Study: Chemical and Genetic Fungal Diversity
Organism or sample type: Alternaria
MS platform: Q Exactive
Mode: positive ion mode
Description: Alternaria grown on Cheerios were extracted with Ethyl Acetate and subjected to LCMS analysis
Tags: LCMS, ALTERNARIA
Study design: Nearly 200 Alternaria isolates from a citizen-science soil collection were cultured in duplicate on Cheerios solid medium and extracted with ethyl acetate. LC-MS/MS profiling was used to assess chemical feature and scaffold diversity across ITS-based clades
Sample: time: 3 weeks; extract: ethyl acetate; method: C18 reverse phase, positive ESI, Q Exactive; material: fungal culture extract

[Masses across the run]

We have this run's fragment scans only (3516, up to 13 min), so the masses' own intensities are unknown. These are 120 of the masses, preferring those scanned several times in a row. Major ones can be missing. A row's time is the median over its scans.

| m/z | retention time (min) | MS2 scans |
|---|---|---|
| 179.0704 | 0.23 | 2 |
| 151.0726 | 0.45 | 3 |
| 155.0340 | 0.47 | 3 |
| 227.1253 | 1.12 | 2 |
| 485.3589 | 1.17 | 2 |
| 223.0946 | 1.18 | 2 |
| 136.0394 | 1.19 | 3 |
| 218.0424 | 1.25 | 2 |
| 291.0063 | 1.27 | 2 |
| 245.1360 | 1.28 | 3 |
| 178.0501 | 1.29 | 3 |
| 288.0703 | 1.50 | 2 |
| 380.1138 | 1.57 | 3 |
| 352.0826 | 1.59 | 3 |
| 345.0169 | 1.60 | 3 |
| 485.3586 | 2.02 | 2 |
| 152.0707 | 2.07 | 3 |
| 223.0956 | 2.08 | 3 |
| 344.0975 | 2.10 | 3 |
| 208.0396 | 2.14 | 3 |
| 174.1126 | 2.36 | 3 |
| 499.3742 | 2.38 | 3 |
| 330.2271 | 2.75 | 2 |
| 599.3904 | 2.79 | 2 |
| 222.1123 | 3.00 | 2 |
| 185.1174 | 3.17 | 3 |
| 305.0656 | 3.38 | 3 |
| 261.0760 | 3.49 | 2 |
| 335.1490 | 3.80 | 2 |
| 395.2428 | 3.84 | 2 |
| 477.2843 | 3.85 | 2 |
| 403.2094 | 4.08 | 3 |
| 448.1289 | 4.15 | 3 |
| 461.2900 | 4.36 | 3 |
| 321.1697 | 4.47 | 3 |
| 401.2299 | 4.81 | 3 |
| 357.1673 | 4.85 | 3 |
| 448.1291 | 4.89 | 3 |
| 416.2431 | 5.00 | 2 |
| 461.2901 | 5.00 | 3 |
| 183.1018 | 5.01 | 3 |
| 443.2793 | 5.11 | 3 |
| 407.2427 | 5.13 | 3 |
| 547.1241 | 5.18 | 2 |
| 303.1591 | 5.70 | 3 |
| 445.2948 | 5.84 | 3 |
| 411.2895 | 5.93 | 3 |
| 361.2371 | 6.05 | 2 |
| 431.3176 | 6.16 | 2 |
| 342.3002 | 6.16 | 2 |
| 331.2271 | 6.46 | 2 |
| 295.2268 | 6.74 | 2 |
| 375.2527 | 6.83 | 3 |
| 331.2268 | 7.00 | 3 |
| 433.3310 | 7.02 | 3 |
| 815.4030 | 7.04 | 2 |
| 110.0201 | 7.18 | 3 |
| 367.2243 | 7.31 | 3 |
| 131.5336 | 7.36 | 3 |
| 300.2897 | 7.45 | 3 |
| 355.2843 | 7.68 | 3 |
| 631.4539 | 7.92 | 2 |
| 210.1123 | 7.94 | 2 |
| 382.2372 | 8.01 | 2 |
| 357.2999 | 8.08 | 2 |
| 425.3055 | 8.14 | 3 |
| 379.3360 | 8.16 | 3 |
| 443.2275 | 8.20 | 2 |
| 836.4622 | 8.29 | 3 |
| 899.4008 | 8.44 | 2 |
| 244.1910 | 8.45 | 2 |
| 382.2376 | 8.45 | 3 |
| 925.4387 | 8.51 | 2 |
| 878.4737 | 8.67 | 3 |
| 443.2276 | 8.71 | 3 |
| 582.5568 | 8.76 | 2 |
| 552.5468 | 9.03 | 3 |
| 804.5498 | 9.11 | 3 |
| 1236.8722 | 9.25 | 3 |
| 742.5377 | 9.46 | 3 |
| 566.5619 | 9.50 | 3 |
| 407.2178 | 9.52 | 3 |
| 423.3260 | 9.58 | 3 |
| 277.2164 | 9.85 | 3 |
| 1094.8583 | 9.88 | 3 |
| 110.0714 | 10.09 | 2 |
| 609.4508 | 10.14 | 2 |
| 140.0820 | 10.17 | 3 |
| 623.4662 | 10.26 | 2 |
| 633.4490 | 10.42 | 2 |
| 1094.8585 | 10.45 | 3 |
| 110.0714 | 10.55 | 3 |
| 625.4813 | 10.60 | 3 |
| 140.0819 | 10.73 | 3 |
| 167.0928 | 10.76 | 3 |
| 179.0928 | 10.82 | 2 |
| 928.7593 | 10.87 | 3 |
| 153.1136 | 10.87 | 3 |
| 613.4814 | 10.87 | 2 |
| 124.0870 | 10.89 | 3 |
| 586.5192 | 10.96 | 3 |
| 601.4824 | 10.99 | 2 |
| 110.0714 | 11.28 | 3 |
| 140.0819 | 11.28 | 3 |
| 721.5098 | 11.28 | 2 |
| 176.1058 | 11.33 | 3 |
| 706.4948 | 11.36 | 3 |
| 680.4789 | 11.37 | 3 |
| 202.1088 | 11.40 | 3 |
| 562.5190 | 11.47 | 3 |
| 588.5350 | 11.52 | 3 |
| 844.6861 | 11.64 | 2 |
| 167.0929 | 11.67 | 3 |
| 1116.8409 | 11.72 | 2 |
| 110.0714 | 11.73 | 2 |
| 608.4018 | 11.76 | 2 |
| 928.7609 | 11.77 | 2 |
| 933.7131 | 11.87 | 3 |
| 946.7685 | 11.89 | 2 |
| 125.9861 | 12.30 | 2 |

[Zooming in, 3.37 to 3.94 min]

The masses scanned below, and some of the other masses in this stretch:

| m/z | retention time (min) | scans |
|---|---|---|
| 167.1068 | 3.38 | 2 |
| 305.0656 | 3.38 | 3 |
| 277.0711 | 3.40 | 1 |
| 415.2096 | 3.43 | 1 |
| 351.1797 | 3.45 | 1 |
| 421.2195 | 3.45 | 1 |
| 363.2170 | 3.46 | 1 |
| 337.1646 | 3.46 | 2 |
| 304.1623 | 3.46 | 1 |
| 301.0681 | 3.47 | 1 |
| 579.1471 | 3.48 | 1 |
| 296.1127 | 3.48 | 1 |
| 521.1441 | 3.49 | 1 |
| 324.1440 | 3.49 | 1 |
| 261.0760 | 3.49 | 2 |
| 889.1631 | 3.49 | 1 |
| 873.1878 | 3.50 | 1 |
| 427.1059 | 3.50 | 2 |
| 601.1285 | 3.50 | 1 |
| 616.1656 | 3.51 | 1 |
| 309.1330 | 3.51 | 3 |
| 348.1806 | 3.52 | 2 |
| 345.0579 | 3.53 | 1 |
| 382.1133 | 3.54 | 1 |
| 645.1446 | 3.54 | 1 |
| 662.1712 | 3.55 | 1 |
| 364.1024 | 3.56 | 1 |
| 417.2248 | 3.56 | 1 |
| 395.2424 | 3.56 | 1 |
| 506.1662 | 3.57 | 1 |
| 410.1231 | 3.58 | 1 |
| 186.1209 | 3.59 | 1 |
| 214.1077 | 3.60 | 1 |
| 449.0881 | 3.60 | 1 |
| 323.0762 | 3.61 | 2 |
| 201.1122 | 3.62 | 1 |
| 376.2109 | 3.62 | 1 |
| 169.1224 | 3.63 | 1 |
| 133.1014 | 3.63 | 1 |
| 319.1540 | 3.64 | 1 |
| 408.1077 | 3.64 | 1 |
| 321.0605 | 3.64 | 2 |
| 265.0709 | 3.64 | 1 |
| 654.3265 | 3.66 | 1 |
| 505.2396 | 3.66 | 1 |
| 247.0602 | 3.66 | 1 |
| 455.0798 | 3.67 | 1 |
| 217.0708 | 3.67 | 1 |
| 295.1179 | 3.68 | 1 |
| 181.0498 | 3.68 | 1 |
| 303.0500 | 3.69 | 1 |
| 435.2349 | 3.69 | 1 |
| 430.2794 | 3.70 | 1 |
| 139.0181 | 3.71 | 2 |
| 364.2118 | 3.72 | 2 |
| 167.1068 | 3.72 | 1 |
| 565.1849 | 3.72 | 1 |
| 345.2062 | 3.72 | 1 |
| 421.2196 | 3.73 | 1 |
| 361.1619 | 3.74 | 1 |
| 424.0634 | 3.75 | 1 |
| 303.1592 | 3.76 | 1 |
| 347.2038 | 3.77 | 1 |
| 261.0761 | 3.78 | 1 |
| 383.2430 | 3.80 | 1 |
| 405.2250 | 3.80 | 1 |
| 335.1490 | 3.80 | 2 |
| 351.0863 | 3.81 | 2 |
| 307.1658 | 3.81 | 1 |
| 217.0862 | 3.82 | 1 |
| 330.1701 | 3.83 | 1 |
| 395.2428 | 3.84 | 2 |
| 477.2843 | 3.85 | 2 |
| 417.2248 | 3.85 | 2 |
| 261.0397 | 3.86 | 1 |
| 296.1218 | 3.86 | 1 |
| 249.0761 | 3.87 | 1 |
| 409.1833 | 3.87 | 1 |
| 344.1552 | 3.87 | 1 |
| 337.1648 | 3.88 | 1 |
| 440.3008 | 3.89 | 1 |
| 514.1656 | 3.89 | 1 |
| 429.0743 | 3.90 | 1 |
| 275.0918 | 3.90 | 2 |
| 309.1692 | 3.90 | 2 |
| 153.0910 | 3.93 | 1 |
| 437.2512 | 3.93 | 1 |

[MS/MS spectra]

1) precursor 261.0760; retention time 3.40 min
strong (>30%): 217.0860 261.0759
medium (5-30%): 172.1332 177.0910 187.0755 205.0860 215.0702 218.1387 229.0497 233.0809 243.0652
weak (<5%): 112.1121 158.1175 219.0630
Ion formula C14H13O5+; adduct and structure open. (p = 1.00).
Annotated peaks:
- 261.0759: C14H13O5+ precursor
- 243.0652: C14H11O4+ (loss of H2O)
- 233.0809: C13H13O4+ (loss of CO)
- 229.0497: C13H9O4+ (loss of CH4O)
- 217.0860: C13H13O3+ (loss of CO2)
- 215.0702: C13H11O3+ (loss of CH2O2)
- 205.0860: C12H13O3+ (loss of C2O2)
- 187.0755: C12H11O2+ (loss of C2H2O3)
- 177.0910: C11H13O2+ (loss of C3O3)

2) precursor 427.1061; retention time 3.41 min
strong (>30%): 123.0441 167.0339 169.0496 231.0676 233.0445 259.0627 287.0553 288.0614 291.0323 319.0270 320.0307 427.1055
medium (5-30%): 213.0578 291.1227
Ion C19H23O9S+, likely [M+H]+ of C19H22O9S; structure open. A better scan would help confirm this. (p = 0.75).
Annotated peaks:
- 427.1055: C19H23O9S+ precursor
- 291.1227: C16H19O5+
- 291.0323: C14H11O5S+
- 287.0553: C15H11O6+
- 259.0627: C11H15O5S+
- 233.0445: C12H9O5+
- 213.0578: C10H13O3S+
- 169.0496: C8H9O4+
- 167.0339: C8H7O4+
- 123.0441: C7H7O2+

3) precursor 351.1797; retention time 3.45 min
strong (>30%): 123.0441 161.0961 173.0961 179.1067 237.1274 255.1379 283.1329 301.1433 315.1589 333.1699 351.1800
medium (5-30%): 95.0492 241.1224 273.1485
Ion C19H27O6+, likely [M+H]+ of C19H26O6; structure open. (p = 0.86).
Annotated peaks:
- 351.1800: C19H27O6+ precursor
- 333.1699: C19H25O5+ (loss of H2O)
- 315.1589: C19H23O4+ (loss of 2 H2O)
- 301.1433: C18H21O4+
- 283.1329: C18H19O3+
- 273.1485: C17H21O3+ (loss of C2H6O3)
- 255.1379: C17H19O2+
- 241.1224: C16H17O2+
- 237.1274: C17H17O+
- 179.1067: C11H15O2+
- 173.0961: C12H13O+
- 161.0961: C11H13O+
- 123.0441: C7H7O2+
- 95.0492: C6H7O+

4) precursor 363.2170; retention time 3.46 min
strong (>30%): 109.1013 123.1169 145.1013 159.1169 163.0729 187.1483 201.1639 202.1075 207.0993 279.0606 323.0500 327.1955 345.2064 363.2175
Losses from the precursor: H2O to 345.2064, 2 H2O to 327.1955, C6H10O5 to 201.1639. By mass alone: 159.1169 C12H15+, 145.1013 C11H13+, 123.1169 C9H15+, 109.1013 C8H13+.

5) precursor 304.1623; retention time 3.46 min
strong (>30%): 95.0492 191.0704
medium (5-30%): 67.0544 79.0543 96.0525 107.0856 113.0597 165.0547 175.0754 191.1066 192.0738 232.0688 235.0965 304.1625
By mass alone: 113.0597 C6H9O2+, 107.0856 C8H11+, 95.0492 C6H7O+, 79.0543 C6H7+, 67.0544 C5H7+.

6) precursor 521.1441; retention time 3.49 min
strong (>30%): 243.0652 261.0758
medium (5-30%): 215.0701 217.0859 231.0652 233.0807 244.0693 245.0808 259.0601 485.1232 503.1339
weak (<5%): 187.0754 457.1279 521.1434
Best ion formula, uncertain: C28H25O10+. (p = 0.81).
Annotated peaks:
- 521.1434: C28H25O10+ precursor
- 503.1339: C28H23O9+ (loss of H2O)
- 485.1232: C28H21O8+ (loss of 2 H2O)
- 457.1279: C27H21O7+ (loss of CH2O2 + H2O)
- 261.0758: C14H13O5+
- 259.0601: C14H11O5+
- 245.0808: C14H13O4+
- 243.0652: C14H11O4+
- 233.0807: C13H13O4+
- 231.0652: C13H11O4+
- 217.0859: C13H13O3+
- 215.0701: C13H11O3+
- 187.0754: C12H11O2+

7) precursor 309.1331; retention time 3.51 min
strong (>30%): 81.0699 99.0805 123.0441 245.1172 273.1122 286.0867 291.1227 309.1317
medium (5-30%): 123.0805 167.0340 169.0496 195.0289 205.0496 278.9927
Tentatively 11-Hydroxycurvularin, CC1CCCC(O)CC(=O)c2c(O)cc(O)cc2CC(=O)O1 or a related isomer (C16H20O6, [M+H]+). (p = 0.52).
Annotated peaks:
- 309.1317: C16H21O6+ precursor
- 291.1227: C16H19O5+ (loss of H2O)
- 273.1122: C16H17O4+ (loss of 2 H2O)
- 245.1172: C15H17O3+ (loss of CH2O2 + H2O)
- 205.0496: C11H9O4+
- 195.0289: C9H7O5+
- 169.0496: C8H9O4+
- 167.0340: C8H7O4+
- 123.0805: C8H11O+
- 123.0441: C7H7O2+
- 99.0805: C6H11O+
- 81.0699: C6H9+

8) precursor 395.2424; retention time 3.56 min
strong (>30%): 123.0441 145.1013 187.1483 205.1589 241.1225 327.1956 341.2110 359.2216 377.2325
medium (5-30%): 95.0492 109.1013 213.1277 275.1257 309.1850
Ion C22H35O6+, likely [M+H]+ of C22H34O6; structure open. (p = 0.94). Class: Prenol lipids.
Annotated peaks:
- 377.2325: C22H33O5+ (loss of H2O)
- 359.2216: C22H31O4+ (loss of 2 H2O)
- 341.2110: C22H29O3+ (loss of 3 H2O)
- 327.1956: C21H27O3+
- 309.1850: C21H25O2+
- 213.1277: C15H17O+
- 205.1589: C14H21O+
- 187.1483: C14H19+
- 145.1013: C11H13+
- 123.0441: C7H7O2+
- 109.1013: C8H13+
- 95.0492: C6H7O+

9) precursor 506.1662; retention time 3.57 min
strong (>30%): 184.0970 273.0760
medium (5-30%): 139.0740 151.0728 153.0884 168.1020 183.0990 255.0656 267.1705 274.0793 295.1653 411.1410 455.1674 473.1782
By mass alone: 168.1020 C9H14NO2+.

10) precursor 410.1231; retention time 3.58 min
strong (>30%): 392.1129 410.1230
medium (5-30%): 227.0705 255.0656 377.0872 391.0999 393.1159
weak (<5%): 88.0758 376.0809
Best ion formula, uncertain: C22H20NO7+. (p = 0.53).
Annotated peaks:
- 410.1230: C22H20NO7+ precursor
- 392.1129: C22H18NO6+ (loss of H2O)
- 376.0809: C21H14NO6+
- 255.0656: C15H11O4+
- 227.0705: C14H11O3+
- 88.0758: C4H10NO+

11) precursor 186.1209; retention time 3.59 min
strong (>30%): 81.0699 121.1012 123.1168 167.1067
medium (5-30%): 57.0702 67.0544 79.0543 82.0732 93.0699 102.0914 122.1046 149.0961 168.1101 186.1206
Ion C10H17O3+, likely [M+H]+ of C10H16O3; structure open. What was isolated is the M+1 isotope of that ion. (p = 0.88)

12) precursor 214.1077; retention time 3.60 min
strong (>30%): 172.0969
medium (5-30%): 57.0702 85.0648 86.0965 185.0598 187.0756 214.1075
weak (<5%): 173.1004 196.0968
Ion C10H16NO4+, likely [M+H]+ of C10H15NO4; structure open. (p = 0.70).
Annotated peaks:
- 214.1075: C10H16NO4+ precursor
- 196.0968: C10H14NO3+ (loss of H2O)
- 172.0969: C8H14NO3+ (loss of C2H2O)
- 86.0965: C5H12N+
- 85.0648: C5H9O+
- 57.0702: C4H9+

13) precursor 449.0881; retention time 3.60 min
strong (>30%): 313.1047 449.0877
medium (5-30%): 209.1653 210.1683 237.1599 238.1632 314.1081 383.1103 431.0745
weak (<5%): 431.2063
Ion C19H22NaO9S+, likely [M+Na]+ of C19H22O9S; structure open. Another ion of the same compound would help confirm this. (p = 0.91).
Annotated peaks:
- 449.0877: C19H22NaO9S+ precursor
- 383.1103: C19H20NaO7+ (loss of H2O2S)
- 313.1047: C16H18NaO5+

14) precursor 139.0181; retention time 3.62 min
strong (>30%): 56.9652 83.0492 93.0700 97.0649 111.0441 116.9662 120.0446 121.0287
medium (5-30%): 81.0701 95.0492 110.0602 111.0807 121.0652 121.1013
No annotation.

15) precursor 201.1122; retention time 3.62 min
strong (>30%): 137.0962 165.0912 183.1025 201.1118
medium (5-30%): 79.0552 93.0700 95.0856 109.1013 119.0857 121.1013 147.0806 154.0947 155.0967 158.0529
Ion C10H17O4+, likely [M+H]+ of C10H16O4; structure open. (p = 0.89).
Annotated peaks:
- 201.1118: C10H17O4+ precursor
- 183.1025: C10H15O3+ (loss of H2O)
- 165.0912: C10H13O2+ (loss of 2 H2O)
- 147.0806: C10H11O+ (loss of 3 H2O)
- 137.0962: C9H13O+ (loss of CH2O2 + H2O)
- 121.1013: C9H13+ (loss of CH4O4)
- 119.0857: C9H11+
- 109.1013: C8H13+ (loss of C2H4O4)
- 95.0856: C7H11+
- 93.0700: C7H9+
- 79.0552: C6H7+

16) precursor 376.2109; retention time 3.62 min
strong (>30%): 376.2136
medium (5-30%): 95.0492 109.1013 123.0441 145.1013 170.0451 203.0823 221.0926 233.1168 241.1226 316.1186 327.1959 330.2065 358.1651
Best ion formula, uncertain: C21H30NO5+. A better scan would help confirm this. (p = 0.81).
Annotated peaks:
- 376.2136: C21H30NO5+ precursor
- 330.2065: C20H28NO3+ (loss of CH2O2)
- 241.1226: C16H17O2+
- 233.1168: C14H17O3+
- 170.0451: C7H8NO4+
- 145.1013: C11H13+
- 123.0441: C7H7O2+
- 109.1013: C8H13+
- 95.0492: C6H7O+

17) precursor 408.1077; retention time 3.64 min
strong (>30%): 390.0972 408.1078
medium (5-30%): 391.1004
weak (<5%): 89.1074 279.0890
Best ion formula, uncertain: C22H18NO7+. (p = 0.68).
Annotated peaks:
- 408.1078: C22H18NO7+ precursor
- 390.0972: C22H16NO6+ (loss of H2O)

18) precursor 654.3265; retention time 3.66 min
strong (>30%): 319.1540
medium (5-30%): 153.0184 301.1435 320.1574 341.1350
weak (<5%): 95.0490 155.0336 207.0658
Ion C36H48NO10+, likely [2M+NH4]+ of C18H22O5; structure open. Another ion of the same compound would help confirm this. (p = 0.85).
Annotated peaks:
- 319.1540: C18H23O5+
- 301.1435: C18H21O4+
- 207.0658: C11H11O4+
- 155.0336: C7H7O4+
- 153.0184: C7H5O4+
- 95.0490: C6H7O+

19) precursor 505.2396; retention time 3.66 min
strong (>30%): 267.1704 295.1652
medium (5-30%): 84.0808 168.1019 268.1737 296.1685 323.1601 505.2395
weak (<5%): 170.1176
Candidate ion formulas, none certain: C23H41N2O6S2+, score 0.62. Top candidate: [M+H]+ of C23H40N2O6S2. Under C23H41N2O6S2+: fragments: 295.1652 C15H23N2O4+, 267.1704 C14H23N2O3+, 170.1176 C9H16NO2+, 168.1019 C9H14NO2+, 84.0808 C5H10N+.

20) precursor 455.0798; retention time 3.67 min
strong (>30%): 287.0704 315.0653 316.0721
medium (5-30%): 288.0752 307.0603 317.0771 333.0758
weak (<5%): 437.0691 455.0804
Not annotated.

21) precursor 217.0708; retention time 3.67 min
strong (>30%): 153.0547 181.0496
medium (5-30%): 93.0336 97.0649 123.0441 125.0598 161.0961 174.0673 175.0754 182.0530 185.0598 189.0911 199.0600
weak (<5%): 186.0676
Ion C9H13O6+, likely [M+H]+ of C9H12O6; structure open. (p = 0.97).
Annotated peaks:
- 199.0600: C9H11O5+ (loss of H2O)
- 181.0496: C9H9O4+ (loss of 2 H2O)
- 153.0547: C8H9O3+ (loss of CH2O2 + H2O)
- 125.0598: C7H9O2+ (loss of C2H4O4)
- 123.0441: C7H7O2+ (loss of C2H6O4)
- 97.0649: C6H9O+
- 93.0336: C6H5O+

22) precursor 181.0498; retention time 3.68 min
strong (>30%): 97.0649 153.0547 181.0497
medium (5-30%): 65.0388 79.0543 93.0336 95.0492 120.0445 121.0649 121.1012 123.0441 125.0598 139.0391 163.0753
Elutes with scan 21, and together they fit one molecule, C9H12O6, as [M+H]+ there and [M+H-2H2O]+ here. The ion is then C9H9O4+.
Annotated peaks:
- 181.0497: C9H9O4+ precursor
- 153.0547: C8H9O3+ (loss of CO)
- 139.0391: C7H7O3+ (loss of C2H2O)
- 125.0598: C7H9O2+ (loss of C2O2)
- 123.0441: C7H7O2+ (loss of C2H2O2)
- 97.0649: C6H9O+ (loss of C3O3)
- 95.0492: C6H7O+ (loss of C3H2O3)
- 93.0336: C6H5O+ (loss of C3H4O3)
- 79.0543: C6H7+
- 65.0388: C5H5+

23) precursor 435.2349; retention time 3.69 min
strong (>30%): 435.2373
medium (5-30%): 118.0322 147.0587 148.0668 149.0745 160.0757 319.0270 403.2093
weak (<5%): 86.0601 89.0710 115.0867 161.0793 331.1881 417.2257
Ion formula C22H36NaO7+; adduct and structure open. A better scan would help confirm this.

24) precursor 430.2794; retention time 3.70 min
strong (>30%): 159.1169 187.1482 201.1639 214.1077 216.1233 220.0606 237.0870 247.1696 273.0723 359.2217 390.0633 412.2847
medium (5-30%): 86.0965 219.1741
Best ion formula, uncertain: C22H40NO7+. (p = 0.77).
Annotated peaks:
- 359.2217: C22H31O4+
- 220.0606: C11H10NO4+
- 219.1741: C15H23O+
- 216.1233: C10H18NO4+
- 214.1077: C10H16NO4+
- 201.1639: C15H21+
- 187.1482: C14H19+
- 159.1169: C12H15+

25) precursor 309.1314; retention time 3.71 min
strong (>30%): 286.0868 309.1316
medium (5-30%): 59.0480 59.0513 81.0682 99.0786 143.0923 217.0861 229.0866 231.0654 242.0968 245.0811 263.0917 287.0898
Best ion formula, uncertain: C14H22NaO6+. Another ion of the same compound would help confirm this.

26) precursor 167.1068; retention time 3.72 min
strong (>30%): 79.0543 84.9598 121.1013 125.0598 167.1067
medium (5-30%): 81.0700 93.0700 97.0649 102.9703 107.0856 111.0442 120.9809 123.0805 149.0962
Ion C10H15O2+, likely [M+H]+ of C10H14O2; structure open. (p = 0.75).
Chance of each structure for C10H14O2 [M+H]+:
- Perillic acid, C=C(C)C1CC=C(C(=O)O)CC1 0.20
- myrtenic acid, CC1(C)C2CC=C(C(=O)O)C1C2 0.06
- other 0.74
Annotated peaks:
- 167.1067: C10H15O2+ precursor
- 149.0962: C10H13O+ (loss of H2O)
- 125.0598: C7H9O2+ (loss of C3H6)
- 123.0805: C8H11O+ (loss of C2H4O)
- 121.1013: C9H13+ (loss of CH2O2)
- 111.0442: C6H7O2+ (loss of C4H8)
- 107.0856: C8H11+ (loss of C2H4O2)
- 97.0649: C6H9O+ (loss of C4H6O)
- 93.0700: C7H9+ (loss of C3H6O2)
- 81.0700: C6H9+ (loss of C4H6O2)
- 79.0543: C6H7+ (loss of C4H8O2)

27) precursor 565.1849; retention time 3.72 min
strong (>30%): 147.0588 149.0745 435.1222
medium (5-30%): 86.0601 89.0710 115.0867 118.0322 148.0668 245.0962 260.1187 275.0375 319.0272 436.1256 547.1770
Candidate ion formulas, none certain: C26H33N2O10S+, score 0.40. By mass alone: 115.0867 C5H11N2O+, 89.0710 C3H9N2O+, 86.0601 C4H8NO+.

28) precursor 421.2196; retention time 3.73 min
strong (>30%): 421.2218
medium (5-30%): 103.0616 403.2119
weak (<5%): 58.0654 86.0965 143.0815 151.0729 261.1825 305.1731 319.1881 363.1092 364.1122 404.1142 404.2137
By mass alone: 143.0815 C6H11N2O2+, 86.0965 C5H12N+, 58.0654 C3H8N+. Commonly read as 86.0965 (leucine or isoleucine immonium), though other structures fit.

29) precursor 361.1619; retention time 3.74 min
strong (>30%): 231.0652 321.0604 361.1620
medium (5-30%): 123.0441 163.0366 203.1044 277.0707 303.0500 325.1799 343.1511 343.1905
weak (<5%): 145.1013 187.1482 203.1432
Best ion formula, uncertain: C18H26NaO6+. A better scan would help confirm this.

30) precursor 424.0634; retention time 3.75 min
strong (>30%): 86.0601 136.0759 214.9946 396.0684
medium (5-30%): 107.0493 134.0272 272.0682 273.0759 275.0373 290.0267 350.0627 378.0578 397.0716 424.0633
Ion C17H18N3O6S2+, likely [M+H]+ of C17H17N3O6S2; structure open. (p = 0.88).
Annotated peaks:
- 424.0633: C17H18N3O6S2+ precursor
- 396.0684: C16H18N3O5S2+ (loss of CO)
- 378.0578: C16H16N3O4S2+ (loss of CH2O2)
- 350.0627: C15H16N3O3S2+ (loss of C2H2O3)
- 290.0267: C9H12N3O4S2+
- 136.0759: C8H10NO+
- 134.0272: C4H8NO2S+
- 107.0493: C7H7O+
- 86.0601: C4H8NO+

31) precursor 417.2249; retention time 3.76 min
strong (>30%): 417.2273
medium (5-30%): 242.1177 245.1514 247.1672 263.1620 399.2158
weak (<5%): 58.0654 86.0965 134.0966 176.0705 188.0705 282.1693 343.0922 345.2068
By mass alone: 134.0966 C9H12N+, 86.0965 C5H12N+, 58.0654 C3H8N+. Commonly read as 86.0965 (leucine or isoleucine immonium), though other structures fit.

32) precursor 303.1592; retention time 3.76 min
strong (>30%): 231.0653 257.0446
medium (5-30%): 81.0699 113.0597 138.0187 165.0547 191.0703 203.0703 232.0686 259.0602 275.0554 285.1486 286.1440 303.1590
Ion formula C18H23O4+; adduct and structure open. A better scan would help confirm this. (p = 0.97).
Annotated peaks:
- 303.1590: C18H23O4+ precursor
- 285.1486: C18H21O3+ (loss of H2O)
- 231.0653: C13H11O4+ (loss of C5H12)
- 203.0703: C12H11O3+
- 191.0703: C11H11O3+
- 165.0547: C9H9O3+
- 113.0597: C6H9O2+
- 81.0699: C6H9+

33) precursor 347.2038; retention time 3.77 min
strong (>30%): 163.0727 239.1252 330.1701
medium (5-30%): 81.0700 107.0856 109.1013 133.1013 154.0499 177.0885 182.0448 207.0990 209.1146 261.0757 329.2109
Tentatively COCNc1nc(N(COC)COC)nc(N(COC)COC)n1 or a related isomer (C13H26N6O5, [M+H]+). A better scan would help confirm this. (p = 0.51).
Chance of each structure for C13H26N6O5 [M+H]+:
- COCNc1nc(N(COC)COC)nc(N(COC)COC)n1 0.31
- other 0.69
Annotated peaks:
- 182.0448: C8H8NO4+
- 177.0885: C7H9N6+
- 163.0727: C6H7N6+
- 154.0499: C7H8NO3+
- 109.1013: C8H13+
- 107.0856: C8H11+
- 81.0700: C6H9+

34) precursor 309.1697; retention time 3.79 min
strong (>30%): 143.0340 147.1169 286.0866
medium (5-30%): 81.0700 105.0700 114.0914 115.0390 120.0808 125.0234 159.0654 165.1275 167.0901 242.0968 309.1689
Losses from the precursor: C6H10O5 to 147.1169. By mass alone: 165.1275 C11H17O+, 159.0654 C7H11O4+, 147.1169 C11H15+, 143.0340 C6H7O4+, 125.0234 C6H5O3+, 120.0808 C8H10N+, 115.0390 C5H7O3+, 114.0914 C6H12NO+, 105.0700 C8H9+, 81.0700 C6H9+.

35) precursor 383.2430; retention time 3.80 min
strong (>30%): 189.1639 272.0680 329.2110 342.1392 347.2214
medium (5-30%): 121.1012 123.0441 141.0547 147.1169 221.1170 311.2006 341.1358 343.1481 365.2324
Ion C21H35O6+, likely [M+H]+ of C21H34O6; structure open. (p = 0.97).
Annotated peaks:
- 365.2324: C21H33O5+ (loss of H2O)
- 347.2214: C21H31O4+ (loss of 2 H2O)
- 329.2110: C21H29O3+ (loss of 3 H2O)
- 311.2006: C21H27O2+
- 221.1170: C13H17O3+
- 189.1639: C14H21+
- 147.1169: C11H15+
- 141.0547: C7H9O3+
- 123.0441: C7H7O2+
- 121.1012: C9H13+

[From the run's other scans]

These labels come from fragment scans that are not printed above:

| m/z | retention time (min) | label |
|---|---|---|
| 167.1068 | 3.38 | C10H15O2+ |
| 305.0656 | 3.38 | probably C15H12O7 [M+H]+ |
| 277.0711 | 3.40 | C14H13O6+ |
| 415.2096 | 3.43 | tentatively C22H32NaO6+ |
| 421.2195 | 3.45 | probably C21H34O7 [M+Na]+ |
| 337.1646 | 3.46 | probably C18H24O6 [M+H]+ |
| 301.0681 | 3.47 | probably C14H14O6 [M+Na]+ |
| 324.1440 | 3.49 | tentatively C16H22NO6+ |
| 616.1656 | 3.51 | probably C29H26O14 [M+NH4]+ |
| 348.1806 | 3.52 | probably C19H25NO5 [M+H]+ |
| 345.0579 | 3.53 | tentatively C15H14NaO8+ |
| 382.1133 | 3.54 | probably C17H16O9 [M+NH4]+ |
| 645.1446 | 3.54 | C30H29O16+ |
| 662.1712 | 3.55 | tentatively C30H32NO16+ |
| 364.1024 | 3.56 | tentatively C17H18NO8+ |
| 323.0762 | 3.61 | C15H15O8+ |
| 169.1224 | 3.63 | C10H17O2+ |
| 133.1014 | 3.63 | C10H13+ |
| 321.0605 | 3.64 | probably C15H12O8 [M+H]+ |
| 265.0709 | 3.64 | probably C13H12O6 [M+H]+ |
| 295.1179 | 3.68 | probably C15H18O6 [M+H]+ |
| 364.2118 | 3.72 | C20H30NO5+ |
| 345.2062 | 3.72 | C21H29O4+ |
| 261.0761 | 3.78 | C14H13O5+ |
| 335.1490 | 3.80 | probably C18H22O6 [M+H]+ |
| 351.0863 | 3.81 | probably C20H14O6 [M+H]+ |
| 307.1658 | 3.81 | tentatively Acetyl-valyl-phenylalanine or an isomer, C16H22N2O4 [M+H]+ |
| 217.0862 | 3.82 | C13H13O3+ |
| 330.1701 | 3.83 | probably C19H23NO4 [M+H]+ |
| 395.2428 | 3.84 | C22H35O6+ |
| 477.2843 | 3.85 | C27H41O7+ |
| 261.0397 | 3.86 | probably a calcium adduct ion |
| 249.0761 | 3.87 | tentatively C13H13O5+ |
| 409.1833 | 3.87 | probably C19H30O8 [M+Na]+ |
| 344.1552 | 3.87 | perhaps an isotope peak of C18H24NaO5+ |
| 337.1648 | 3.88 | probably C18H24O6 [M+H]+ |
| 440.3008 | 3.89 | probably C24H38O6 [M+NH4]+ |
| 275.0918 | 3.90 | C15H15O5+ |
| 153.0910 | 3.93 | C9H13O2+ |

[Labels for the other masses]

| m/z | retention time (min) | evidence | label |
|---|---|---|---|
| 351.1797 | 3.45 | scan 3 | probably C19H26O6 [M+H]+ |
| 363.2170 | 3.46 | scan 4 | no label |
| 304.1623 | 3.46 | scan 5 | no label |
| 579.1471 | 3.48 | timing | probably [2M+Na]+ of the molecule that gives 301.0681 (C14H14O6) |
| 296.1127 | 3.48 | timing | probably [M+NH4]+ of the molecule that gives 301.0681 (C14H14O6) |
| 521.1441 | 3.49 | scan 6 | tentatively C28H25O10+ |
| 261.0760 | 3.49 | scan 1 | C14H13O5+ |
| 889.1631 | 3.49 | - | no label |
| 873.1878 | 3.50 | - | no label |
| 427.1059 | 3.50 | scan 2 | probably C19H22O9S [M+H]+ |
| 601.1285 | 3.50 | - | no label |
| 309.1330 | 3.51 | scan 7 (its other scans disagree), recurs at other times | tentatively 11-Hydroxycurvularin or an isomer, C16H20O6 [M+H]+ (perhaps background, or a peak's tail) |
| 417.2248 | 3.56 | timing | probably [M+Na]+ of the molecule that gives 395.2424 (C22H34O6) |
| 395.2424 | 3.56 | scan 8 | probably C22H34O6 [M+H]+ |
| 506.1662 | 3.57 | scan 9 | no label |
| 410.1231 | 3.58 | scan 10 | tentatively C22H20NO7+ |
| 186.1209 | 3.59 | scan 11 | perhaps an isotope peak of C10H17O3+ |
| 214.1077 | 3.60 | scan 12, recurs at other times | probably C10H15NO4 [M+H]+ (perhaps background, or a peak's tail) |
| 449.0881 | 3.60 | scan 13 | probably C19H22O9S [M+Na]+ |
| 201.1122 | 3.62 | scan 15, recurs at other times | probably C10H16O4 [M+H]+ (perhaps background, or a peak's tail) |
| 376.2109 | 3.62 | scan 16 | tentatively C21H30NO5+ |
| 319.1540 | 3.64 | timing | probably [M+H]+ of the molecule that gives 654.3265 (C18H22O5) |
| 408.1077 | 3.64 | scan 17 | tentatively C22H18NO7+ |
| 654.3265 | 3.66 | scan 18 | probably C18H22O5 [2M+NH4]+ |
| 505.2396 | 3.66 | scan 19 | no label |
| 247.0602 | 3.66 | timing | probably [M+H-H2O]+ of the molecule that gives 265.0709 (C13H12O6) |
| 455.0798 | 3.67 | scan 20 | no label |
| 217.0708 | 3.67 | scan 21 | probably C9H12O6 [M+H]+ |
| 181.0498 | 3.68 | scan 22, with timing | probably [M+H-2H2O]+ of the molecule that gives 217.0708 (C9H12O6) |
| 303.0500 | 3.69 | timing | probably [M+H-H2O]+ of the molecule that gives 321.0605 (C15H12O8) |
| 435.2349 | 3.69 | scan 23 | probably C22H36NaO7+ |
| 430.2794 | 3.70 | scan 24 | tentatively C22H40NO7+ |
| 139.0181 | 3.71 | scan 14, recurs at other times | no label (perhaps background, or a peak's tail) |
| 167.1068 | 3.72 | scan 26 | probably C10H14O2 [M+H]+ |
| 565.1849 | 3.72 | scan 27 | no label |
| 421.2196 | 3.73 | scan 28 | no label |
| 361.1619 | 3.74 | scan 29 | tentatively C18H26NaO6+ |
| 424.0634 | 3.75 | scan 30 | probably C17H17N3O6S2 [M+H]+ |
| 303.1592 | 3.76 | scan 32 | probably C18H23O4+ |
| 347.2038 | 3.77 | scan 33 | tentatively COCNc1nc(N(COC)COC)nc(N(COC)COC)n1 or an isomer, C13H26N6O5 [M+H]+, usually a lab contaminant |
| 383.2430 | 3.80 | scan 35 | probably C21H34O6 [M+H]+ |
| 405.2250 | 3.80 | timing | probably [M+Na]+ of the molecule that gives 383.2430 (C21H34O6) |
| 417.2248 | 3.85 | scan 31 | no label |
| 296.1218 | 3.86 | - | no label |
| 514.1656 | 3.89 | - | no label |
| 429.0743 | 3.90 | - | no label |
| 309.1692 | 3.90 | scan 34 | no label |
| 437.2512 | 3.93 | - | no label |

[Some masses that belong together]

- At 3.47 min, 3 masses probably come from one molecule, C14H14O6: 301.0681 [M+Na]+, 296.1127 [M+NH4]+ and 579.1471 [2M+Na]+.
- At 3.56 min, 2 masses probably come from one molecule, C22H34O6: 395.2424 [M+H]+ and 417.2248 [M+Na]+.
- At 3.64 min, 2 masses probably come from one molecule, C15H12O8: 321.0605 [M+H]+ and 303.0500 [M+H-H2O]+.
- At 3.64 min, 2 masses probably come from one molecule, C13H12O6: 265.0709 [M+H]+ and 247.0602 [M+H-H2O]+.
- At 3.66 min, 2 masses probably come from one molecule, C18H22O5: 654.3265 [2M+NH4]+ and 319.1540 [M+H]+.
- At 3.67 min, 2 masses probably come from one molecule, C9H12O6: 217.0708 [M+H]+ and 181.0498 [M+H-2H2O]+.
- At 3.80 min, 2 masses probably come from one molecule, C21H34O6: 383.2430 [M+H]+ and 405.2250 [M+Na]+.